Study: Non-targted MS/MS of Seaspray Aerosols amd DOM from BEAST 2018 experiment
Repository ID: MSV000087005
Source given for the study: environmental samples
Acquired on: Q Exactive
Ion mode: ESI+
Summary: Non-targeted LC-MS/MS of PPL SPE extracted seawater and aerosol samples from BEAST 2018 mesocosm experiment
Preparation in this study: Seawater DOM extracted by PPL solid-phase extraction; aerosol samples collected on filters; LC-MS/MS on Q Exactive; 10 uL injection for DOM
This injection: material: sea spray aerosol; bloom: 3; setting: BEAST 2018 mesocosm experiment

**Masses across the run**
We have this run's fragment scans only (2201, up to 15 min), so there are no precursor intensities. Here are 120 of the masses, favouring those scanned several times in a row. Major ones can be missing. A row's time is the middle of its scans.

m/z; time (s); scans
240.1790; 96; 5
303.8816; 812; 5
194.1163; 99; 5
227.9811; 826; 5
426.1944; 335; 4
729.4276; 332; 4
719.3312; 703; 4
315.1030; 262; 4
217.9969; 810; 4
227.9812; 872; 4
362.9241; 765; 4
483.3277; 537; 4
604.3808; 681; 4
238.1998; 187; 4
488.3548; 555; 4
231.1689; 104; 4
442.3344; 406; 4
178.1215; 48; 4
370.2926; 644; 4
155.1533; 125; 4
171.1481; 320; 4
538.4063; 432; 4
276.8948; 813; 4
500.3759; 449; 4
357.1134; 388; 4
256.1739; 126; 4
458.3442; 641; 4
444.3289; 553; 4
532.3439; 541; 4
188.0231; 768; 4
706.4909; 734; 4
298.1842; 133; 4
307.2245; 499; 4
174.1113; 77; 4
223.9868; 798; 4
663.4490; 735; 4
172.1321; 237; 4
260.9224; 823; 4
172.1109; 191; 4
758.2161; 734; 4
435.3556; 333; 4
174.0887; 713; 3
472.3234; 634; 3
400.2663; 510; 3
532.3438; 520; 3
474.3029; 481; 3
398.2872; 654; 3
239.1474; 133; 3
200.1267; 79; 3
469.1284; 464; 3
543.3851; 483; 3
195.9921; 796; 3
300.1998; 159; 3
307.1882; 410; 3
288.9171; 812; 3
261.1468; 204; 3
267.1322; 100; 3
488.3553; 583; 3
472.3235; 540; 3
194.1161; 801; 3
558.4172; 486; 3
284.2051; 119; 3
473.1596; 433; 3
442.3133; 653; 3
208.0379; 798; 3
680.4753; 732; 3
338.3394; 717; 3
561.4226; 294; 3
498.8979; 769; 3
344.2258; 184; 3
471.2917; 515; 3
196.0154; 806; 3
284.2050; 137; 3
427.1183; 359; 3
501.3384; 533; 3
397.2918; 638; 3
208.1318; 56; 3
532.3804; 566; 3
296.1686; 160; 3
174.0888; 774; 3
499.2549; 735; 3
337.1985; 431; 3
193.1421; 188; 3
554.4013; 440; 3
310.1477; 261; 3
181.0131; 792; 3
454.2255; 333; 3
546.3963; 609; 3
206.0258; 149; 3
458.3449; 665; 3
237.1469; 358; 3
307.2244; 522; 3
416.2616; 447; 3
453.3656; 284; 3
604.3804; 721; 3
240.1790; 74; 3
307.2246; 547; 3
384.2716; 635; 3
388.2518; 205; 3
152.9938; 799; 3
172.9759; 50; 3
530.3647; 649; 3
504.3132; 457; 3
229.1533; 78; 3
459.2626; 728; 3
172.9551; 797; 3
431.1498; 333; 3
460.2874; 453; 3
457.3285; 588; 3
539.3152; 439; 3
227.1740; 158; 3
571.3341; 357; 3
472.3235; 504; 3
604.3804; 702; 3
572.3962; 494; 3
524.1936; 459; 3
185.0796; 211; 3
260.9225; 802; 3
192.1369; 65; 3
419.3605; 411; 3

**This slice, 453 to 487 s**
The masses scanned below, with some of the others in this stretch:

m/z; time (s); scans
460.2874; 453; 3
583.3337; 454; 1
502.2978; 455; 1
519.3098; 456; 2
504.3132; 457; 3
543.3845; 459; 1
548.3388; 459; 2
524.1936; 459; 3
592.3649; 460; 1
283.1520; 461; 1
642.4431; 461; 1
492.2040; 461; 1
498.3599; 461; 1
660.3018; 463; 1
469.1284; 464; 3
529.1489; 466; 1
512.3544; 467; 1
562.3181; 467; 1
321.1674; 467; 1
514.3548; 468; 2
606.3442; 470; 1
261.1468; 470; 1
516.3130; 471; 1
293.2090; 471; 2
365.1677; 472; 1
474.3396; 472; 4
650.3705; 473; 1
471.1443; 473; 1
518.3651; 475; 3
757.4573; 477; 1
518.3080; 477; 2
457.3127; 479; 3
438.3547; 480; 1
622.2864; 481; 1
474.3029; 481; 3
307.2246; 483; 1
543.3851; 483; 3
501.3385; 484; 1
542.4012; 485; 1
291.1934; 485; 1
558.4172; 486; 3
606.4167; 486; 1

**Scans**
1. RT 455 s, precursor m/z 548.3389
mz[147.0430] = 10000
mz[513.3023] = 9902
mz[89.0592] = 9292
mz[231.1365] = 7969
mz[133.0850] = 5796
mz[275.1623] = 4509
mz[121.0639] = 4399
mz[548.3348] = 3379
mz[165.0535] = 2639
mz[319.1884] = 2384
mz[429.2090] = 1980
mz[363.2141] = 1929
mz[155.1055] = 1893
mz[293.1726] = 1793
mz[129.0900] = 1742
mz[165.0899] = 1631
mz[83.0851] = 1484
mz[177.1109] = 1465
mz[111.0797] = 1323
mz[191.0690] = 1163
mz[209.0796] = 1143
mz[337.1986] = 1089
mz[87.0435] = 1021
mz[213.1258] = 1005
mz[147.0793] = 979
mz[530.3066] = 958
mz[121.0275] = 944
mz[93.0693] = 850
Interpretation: Precursor loses H2O + NH3 to 513.3023. C27H50NO10+; most likely C27H46O10 as [M+NH4]+. No structure assigned. (p = 0.82)

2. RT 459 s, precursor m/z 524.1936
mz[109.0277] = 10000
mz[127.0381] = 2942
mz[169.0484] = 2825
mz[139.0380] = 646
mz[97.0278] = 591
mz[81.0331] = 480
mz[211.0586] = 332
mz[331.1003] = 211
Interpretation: Tentatively CC(=O)OCC(COC(C)=O)OC1OC(COC(C)=O)C(OC(C)=O)C(OC(C)=O)C1OC(C)=O or a related isomer (C21H30O14, [M+NH4]+). (p = 0.52). Class: Carboxylic acids and derivatives.
Chance of each structure for C21H30O14 [M+NH4]+: CC(=O)OCC(COC(C)=O)OC1OC(COC(C)=O)C(OC(C)=O)C(OC(C)=O)C1OC(C)=O: 0.24 | CC(=O)OCC(COC1OC(COC(C)=O)C(OC(C)=O)C(OC(C)=O)C1OC(C)=O)OC(C)=O: 0.12 | other: 0.64

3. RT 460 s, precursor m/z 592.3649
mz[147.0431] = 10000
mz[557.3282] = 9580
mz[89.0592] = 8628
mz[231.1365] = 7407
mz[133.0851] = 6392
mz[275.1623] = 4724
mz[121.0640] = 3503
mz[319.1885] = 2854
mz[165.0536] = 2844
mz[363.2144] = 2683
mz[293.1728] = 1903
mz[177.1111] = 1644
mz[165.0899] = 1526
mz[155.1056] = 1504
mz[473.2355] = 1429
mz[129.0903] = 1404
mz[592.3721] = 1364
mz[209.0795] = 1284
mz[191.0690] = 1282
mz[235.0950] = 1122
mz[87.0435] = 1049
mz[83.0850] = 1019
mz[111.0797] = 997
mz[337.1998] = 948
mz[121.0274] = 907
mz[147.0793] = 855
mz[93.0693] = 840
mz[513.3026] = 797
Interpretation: Precursor loses H2O + NH3 to 557.3282. C29H54NO11+; most likely C29H50O11 as [M+NH4]+. No structure assigned. (p = 0.82)

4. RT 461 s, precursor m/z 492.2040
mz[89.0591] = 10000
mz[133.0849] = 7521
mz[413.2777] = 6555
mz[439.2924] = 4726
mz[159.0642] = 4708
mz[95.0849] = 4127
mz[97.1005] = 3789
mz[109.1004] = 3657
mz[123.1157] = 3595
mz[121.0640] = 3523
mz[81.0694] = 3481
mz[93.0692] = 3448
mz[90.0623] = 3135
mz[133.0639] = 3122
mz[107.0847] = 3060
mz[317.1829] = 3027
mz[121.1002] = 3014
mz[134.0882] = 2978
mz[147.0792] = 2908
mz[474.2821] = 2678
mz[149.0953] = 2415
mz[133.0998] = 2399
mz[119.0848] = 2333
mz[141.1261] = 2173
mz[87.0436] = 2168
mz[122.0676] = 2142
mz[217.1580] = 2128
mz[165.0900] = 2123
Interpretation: C21H34NO12+; most likely C21H30O12 as [M+NH4]+. No structure assigned. (p = 0.81)

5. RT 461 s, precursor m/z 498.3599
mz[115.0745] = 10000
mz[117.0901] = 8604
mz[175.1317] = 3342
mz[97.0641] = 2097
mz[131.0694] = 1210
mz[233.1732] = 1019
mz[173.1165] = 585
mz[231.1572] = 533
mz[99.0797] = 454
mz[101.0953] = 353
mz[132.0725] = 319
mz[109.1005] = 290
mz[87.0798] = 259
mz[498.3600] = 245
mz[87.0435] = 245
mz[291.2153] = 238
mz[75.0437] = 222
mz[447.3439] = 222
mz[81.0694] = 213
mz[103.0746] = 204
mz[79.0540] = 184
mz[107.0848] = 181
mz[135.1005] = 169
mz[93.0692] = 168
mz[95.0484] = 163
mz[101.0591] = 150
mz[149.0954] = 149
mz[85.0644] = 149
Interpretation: C24H52NO9+; most likely C24H48O9 as [M+NH4]+. No structure assigned. (p = 0.76)

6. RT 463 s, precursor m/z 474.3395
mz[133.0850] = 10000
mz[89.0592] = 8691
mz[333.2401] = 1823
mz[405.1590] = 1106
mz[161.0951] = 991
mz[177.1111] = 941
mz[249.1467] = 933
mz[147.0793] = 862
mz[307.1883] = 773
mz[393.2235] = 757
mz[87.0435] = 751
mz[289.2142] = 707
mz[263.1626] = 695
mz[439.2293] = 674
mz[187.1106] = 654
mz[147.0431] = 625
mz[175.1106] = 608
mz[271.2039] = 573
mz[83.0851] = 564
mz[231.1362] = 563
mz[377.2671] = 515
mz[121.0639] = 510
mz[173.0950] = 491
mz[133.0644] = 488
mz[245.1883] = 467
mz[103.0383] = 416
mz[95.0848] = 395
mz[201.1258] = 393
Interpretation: Low-mass fragments fit 133.0850 C6H13O3+, 121.0639 C8H9O+, 89.0592 C4H9O2+, 87.0435 C4H7O2+, 83.0851 C6H11+. Tentative formulas, best first: C25H48NO7+, score 0.28.

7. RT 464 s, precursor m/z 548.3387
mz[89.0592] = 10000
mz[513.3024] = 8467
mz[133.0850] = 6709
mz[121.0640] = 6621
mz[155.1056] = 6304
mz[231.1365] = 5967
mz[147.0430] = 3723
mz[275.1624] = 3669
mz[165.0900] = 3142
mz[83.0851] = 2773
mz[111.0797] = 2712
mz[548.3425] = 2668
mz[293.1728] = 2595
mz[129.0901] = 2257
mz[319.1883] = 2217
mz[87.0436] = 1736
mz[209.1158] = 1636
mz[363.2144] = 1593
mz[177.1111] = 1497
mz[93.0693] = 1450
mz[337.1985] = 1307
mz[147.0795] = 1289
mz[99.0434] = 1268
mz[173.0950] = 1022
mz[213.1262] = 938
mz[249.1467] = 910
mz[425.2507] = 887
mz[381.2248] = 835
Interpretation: Precursor loses H2O + NH3 to 513.3024. C27H50NO10+; most likely C27H46O10 as [M+NH4]+. No structure assigned. (p = 0.82)

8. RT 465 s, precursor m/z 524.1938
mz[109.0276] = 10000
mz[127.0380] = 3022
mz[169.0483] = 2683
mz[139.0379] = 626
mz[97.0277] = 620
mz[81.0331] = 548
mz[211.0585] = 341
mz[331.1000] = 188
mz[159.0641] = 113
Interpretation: Tentatively CC(=O)OCC(COC(C)=O)OC1OC(COC(C)=O)C(OC(C)=O)C(OC(C)=O)C1OC(C)=O or a related isomer (C21H30O14, [M+NH4]+). (p = 0.52). Class: Carboxylic acids and derivatives.
Chance of each structure for C21H30O14 [M+NH4]+: CC(=O)OCC(COC(C)=O)OC1OC(COC(C)=O)C(OC(C)=O)C(OC(C)=O)C1OC(C)=O: 0.24 | CC(=O)OCC(COC1OC(COC(C)=O)C(OC(C)=O)C(OC(C)=O)C1OC(C)=O)OC(C)=O: 0.12 | other: 0.64

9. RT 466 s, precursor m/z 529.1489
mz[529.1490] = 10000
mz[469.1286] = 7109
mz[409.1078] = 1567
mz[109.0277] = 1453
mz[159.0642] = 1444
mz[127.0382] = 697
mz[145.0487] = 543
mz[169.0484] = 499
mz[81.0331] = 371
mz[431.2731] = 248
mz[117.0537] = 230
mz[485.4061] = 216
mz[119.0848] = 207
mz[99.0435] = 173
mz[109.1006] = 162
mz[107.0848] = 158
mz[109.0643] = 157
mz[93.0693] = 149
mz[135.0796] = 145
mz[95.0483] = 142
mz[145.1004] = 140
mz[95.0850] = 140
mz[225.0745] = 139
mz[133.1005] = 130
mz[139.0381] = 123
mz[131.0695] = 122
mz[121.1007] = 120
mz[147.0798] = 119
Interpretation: Precursor loses C2H4O2 to 469.1286. Tentatively CC(=O)OCC(COC(C)=O)OC1OC(COC(C)=O)C(OC(C)=O)C(OC(C)=O)C1OC(C)=O or a related isomer (C21H30O14, [M+Na]+). (p = 0.51).
Chance of each structure for C21H30O14 [M+Na]+: CC(=O)OCC(COC(C)=O)OC1OC(COC(C)=O)C(OC(C)=O)C(OC(C)=O)C1OC(C)=O: 0.18 | CC(=O)OCC(COC1OC(COC(C)=O)C(OC(C)=O)C(OC(C)=O)C1OC(C)=O)OC(C)=O: 0.11 | COC1OC(C(OC(C)=O)C(COC(C)=O)OC(C)=O)C(OC(C)=O)C(OC(C)=O)C1OC(C)=O: 0.10 | Perseitol Heptaacetate, CC(=O)OCC(OC(C)=O)C(OC(C)=O)C(OC(C)=O)C(OC(C)=O)C(COC(C)=O)OC(C)=O: 0.05 | other: 0.56

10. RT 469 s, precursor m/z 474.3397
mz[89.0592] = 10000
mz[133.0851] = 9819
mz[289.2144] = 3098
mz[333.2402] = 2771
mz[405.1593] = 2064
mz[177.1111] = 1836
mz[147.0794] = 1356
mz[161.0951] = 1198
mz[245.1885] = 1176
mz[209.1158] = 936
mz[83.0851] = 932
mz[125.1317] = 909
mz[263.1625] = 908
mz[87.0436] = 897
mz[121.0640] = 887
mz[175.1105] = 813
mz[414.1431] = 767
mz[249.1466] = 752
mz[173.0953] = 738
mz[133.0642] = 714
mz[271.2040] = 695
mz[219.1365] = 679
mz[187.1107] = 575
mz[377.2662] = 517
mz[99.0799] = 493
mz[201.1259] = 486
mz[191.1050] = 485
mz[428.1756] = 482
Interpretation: Ion formula probably C25H48NO7+. Another ion of the same compound would help confirm this. (p = 0.82)

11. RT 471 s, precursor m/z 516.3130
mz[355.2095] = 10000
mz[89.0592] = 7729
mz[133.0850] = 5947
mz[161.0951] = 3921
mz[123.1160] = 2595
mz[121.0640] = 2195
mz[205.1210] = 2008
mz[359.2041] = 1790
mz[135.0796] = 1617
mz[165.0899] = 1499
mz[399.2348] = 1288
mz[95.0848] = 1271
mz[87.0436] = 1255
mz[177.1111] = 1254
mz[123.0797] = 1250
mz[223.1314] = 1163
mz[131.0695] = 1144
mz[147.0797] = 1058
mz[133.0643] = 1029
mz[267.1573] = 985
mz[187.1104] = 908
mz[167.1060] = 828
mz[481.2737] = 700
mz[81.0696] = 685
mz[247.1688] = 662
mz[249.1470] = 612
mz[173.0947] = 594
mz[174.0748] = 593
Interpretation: Ion formula probably C26H46NO9+. (p = 0.88)

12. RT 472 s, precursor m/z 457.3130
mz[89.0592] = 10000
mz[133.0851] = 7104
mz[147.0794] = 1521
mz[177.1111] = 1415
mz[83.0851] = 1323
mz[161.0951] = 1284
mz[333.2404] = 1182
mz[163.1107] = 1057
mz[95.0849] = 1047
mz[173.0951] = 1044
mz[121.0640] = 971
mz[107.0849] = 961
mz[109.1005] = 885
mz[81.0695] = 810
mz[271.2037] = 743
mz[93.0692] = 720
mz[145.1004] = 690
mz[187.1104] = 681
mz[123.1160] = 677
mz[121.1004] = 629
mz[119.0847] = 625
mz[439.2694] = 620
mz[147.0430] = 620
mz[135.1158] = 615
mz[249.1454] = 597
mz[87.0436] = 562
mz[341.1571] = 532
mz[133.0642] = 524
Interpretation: C25H45O7+; most likely C25H44O7 as [M+H]+. No structure assigned. (p = 0.87)

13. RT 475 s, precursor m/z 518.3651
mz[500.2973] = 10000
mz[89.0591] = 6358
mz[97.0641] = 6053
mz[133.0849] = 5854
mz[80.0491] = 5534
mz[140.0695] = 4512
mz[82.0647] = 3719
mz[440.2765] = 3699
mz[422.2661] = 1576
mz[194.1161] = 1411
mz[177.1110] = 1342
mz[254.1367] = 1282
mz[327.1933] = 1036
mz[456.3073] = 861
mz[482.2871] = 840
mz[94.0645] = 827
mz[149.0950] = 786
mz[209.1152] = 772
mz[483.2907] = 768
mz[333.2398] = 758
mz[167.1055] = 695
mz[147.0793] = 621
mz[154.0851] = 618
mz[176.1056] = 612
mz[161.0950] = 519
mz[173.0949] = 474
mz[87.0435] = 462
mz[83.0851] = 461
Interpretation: Ion formula probably C27H52NO8+. (p = 0.56)

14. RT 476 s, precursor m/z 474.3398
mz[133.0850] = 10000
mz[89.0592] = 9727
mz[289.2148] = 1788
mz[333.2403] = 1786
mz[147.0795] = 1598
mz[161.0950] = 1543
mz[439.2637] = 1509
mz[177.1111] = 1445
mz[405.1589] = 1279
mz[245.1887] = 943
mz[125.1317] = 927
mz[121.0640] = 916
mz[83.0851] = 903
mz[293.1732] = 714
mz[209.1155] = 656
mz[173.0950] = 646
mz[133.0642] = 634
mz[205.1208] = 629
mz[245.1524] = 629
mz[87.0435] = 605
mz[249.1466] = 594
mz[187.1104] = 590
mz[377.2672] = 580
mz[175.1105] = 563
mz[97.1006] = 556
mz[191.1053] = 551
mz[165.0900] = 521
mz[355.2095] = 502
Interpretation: Ion formula probably C25H48NO7+. Another ion of the same compound would help confirm this. (p = 0.81)

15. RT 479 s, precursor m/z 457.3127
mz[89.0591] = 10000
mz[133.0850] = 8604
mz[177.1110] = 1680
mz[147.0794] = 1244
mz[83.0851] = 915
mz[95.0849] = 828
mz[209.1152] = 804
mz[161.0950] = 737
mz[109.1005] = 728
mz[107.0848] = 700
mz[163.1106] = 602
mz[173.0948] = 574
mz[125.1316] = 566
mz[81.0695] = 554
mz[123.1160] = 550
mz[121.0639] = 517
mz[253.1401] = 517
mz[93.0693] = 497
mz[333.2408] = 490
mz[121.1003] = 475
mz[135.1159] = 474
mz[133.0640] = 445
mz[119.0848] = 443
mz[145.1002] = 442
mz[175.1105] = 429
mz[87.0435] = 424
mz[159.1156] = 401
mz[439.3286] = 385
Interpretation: C25H45O7+; most likely C25H44O7 as [M+H]+. No structure assigned. (p = 0.88)

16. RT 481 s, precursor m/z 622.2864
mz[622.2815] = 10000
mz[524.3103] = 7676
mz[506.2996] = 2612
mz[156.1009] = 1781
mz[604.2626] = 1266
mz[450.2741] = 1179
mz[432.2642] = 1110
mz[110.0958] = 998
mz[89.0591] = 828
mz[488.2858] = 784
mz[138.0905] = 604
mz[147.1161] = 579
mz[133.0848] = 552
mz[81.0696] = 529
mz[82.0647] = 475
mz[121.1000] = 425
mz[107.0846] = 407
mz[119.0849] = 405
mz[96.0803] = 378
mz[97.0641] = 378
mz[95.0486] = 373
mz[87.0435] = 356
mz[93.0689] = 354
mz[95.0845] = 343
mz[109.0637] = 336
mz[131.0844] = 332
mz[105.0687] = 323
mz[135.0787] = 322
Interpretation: Precursor loses H3PO4 to 524.3103. Low-mass fragments fit 156.1009 C8H14NO2+, 147.1161 C11H15+, 138.0905 C8H12NO+, 110.0958 C7H12N+, 89.0591 C4H9O2+.

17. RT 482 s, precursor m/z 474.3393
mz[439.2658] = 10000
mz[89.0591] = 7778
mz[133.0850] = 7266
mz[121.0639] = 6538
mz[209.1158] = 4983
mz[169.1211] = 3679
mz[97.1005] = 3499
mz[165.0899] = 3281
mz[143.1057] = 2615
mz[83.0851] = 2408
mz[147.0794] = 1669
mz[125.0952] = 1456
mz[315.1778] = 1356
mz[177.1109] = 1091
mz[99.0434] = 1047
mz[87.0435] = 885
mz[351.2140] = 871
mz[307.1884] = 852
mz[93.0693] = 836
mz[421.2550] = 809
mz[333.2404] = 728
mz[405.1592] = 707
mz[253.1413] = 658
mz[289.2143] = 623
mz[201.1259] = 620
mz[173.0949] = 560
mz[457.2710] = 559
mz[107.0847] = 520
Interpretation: Ion formula probably C25H48NO7+. Another ion of the same compound would help confirm this. (p = 0.83)

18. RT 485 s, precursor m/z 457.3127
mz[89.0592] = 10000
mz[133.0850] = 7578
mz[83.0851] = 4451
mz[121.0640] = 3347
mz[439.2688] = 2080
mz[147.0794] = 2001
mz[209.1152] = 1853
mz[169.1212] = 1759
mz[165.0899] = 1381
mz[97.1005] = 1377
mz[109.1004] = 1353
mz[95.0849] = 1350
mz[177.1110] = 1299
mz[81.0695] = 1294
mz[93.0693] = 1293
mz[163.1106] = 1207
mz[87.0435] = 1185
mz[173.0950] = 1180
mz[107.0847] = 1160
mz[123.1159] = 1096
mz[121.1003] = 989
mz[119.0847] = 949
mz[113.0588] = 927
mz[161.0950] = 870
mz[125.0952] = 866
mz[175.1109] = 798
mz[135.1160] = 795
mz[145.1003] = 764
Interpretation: C25H45O7+; most likely C25H44O7 as [M+H]+. No structure assigned. (p = 0.87)

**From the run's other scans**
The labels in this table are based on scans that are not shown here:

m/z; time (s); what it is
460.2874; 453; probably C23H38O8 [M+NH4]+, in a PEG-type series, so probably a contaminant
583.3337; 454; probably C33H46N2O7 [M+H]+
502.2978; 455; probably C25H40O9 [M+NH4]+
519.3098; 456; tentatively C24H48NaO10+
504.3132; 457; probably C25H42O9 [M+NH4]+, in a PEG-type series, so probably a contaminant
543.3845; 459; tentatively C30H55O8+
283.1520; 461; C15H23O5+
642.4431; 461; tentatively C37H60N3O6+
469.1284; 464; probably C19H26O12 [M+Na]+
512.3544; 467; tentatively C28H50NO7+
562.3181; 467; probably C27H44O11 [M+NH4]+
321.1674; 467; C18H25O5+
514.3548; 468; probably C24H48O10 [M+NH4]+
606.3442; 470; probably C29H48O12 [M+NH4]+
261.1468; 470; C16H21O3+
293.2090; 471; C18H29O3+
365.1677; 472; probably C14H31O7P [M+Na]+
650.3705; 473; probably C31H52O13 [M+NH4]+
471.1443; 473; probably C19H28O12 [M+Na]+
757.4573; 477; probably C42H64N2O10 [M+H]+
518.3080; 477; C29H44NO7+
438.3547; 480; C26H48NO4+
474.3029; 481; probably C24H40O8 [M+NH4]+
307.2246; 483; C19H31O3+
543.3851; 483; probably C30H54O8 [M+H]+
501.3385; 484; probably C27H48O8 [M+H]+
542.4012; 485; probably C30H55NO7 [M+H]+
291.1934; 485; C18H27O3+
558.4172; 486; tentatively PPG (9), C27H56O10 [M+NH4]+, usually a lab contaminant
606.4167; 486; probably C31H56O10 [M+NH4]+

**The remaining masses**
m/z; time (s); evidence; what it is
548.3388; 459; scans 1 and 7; probably C27H46O10 [M+NH4]+, in a PEG-type series, so probably a contaminant
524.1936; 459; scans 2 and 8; tentatively CC(=O)OCC(COC(C)=O)OC1OC(COC(C)=O)C(OC(C)=O)C(OC(C)=O)C1OC(C)=O or an isomer, C21H30O14 [M+NH4]+
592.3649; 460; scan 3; probably C29H50O11 [M+NH4]+, in a PEG-type series, so probably a contaminant
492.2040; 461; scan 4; probably C21H30O12 [M+NH4]+
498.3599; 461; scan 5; probably C24H48O9 [M+NH4]+
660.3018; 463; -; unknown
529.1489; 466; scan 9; tentatively CC(=O)OCC(COC(C)=O)OC1OC(COC(C)=O)C(OC(C)=O)C(OC(C)=O)C1OC(C)=O or an isomer, C21H30O14 [M+Na]+
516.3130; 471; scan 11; tentatively C26H46NO9+
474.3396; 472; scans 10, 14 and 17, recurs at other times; tentatively C25H48NO7+ (perhaps background, or a peak's tail)
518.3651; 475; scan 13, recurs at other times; tentatively C27H52NO8+ (perhaps background, or a peak's tail)
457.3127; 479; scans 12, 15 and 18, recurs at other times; probably C25H44O7 [M+H]+ (perhaps background, or a peak's tail)
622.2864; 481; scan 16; unknown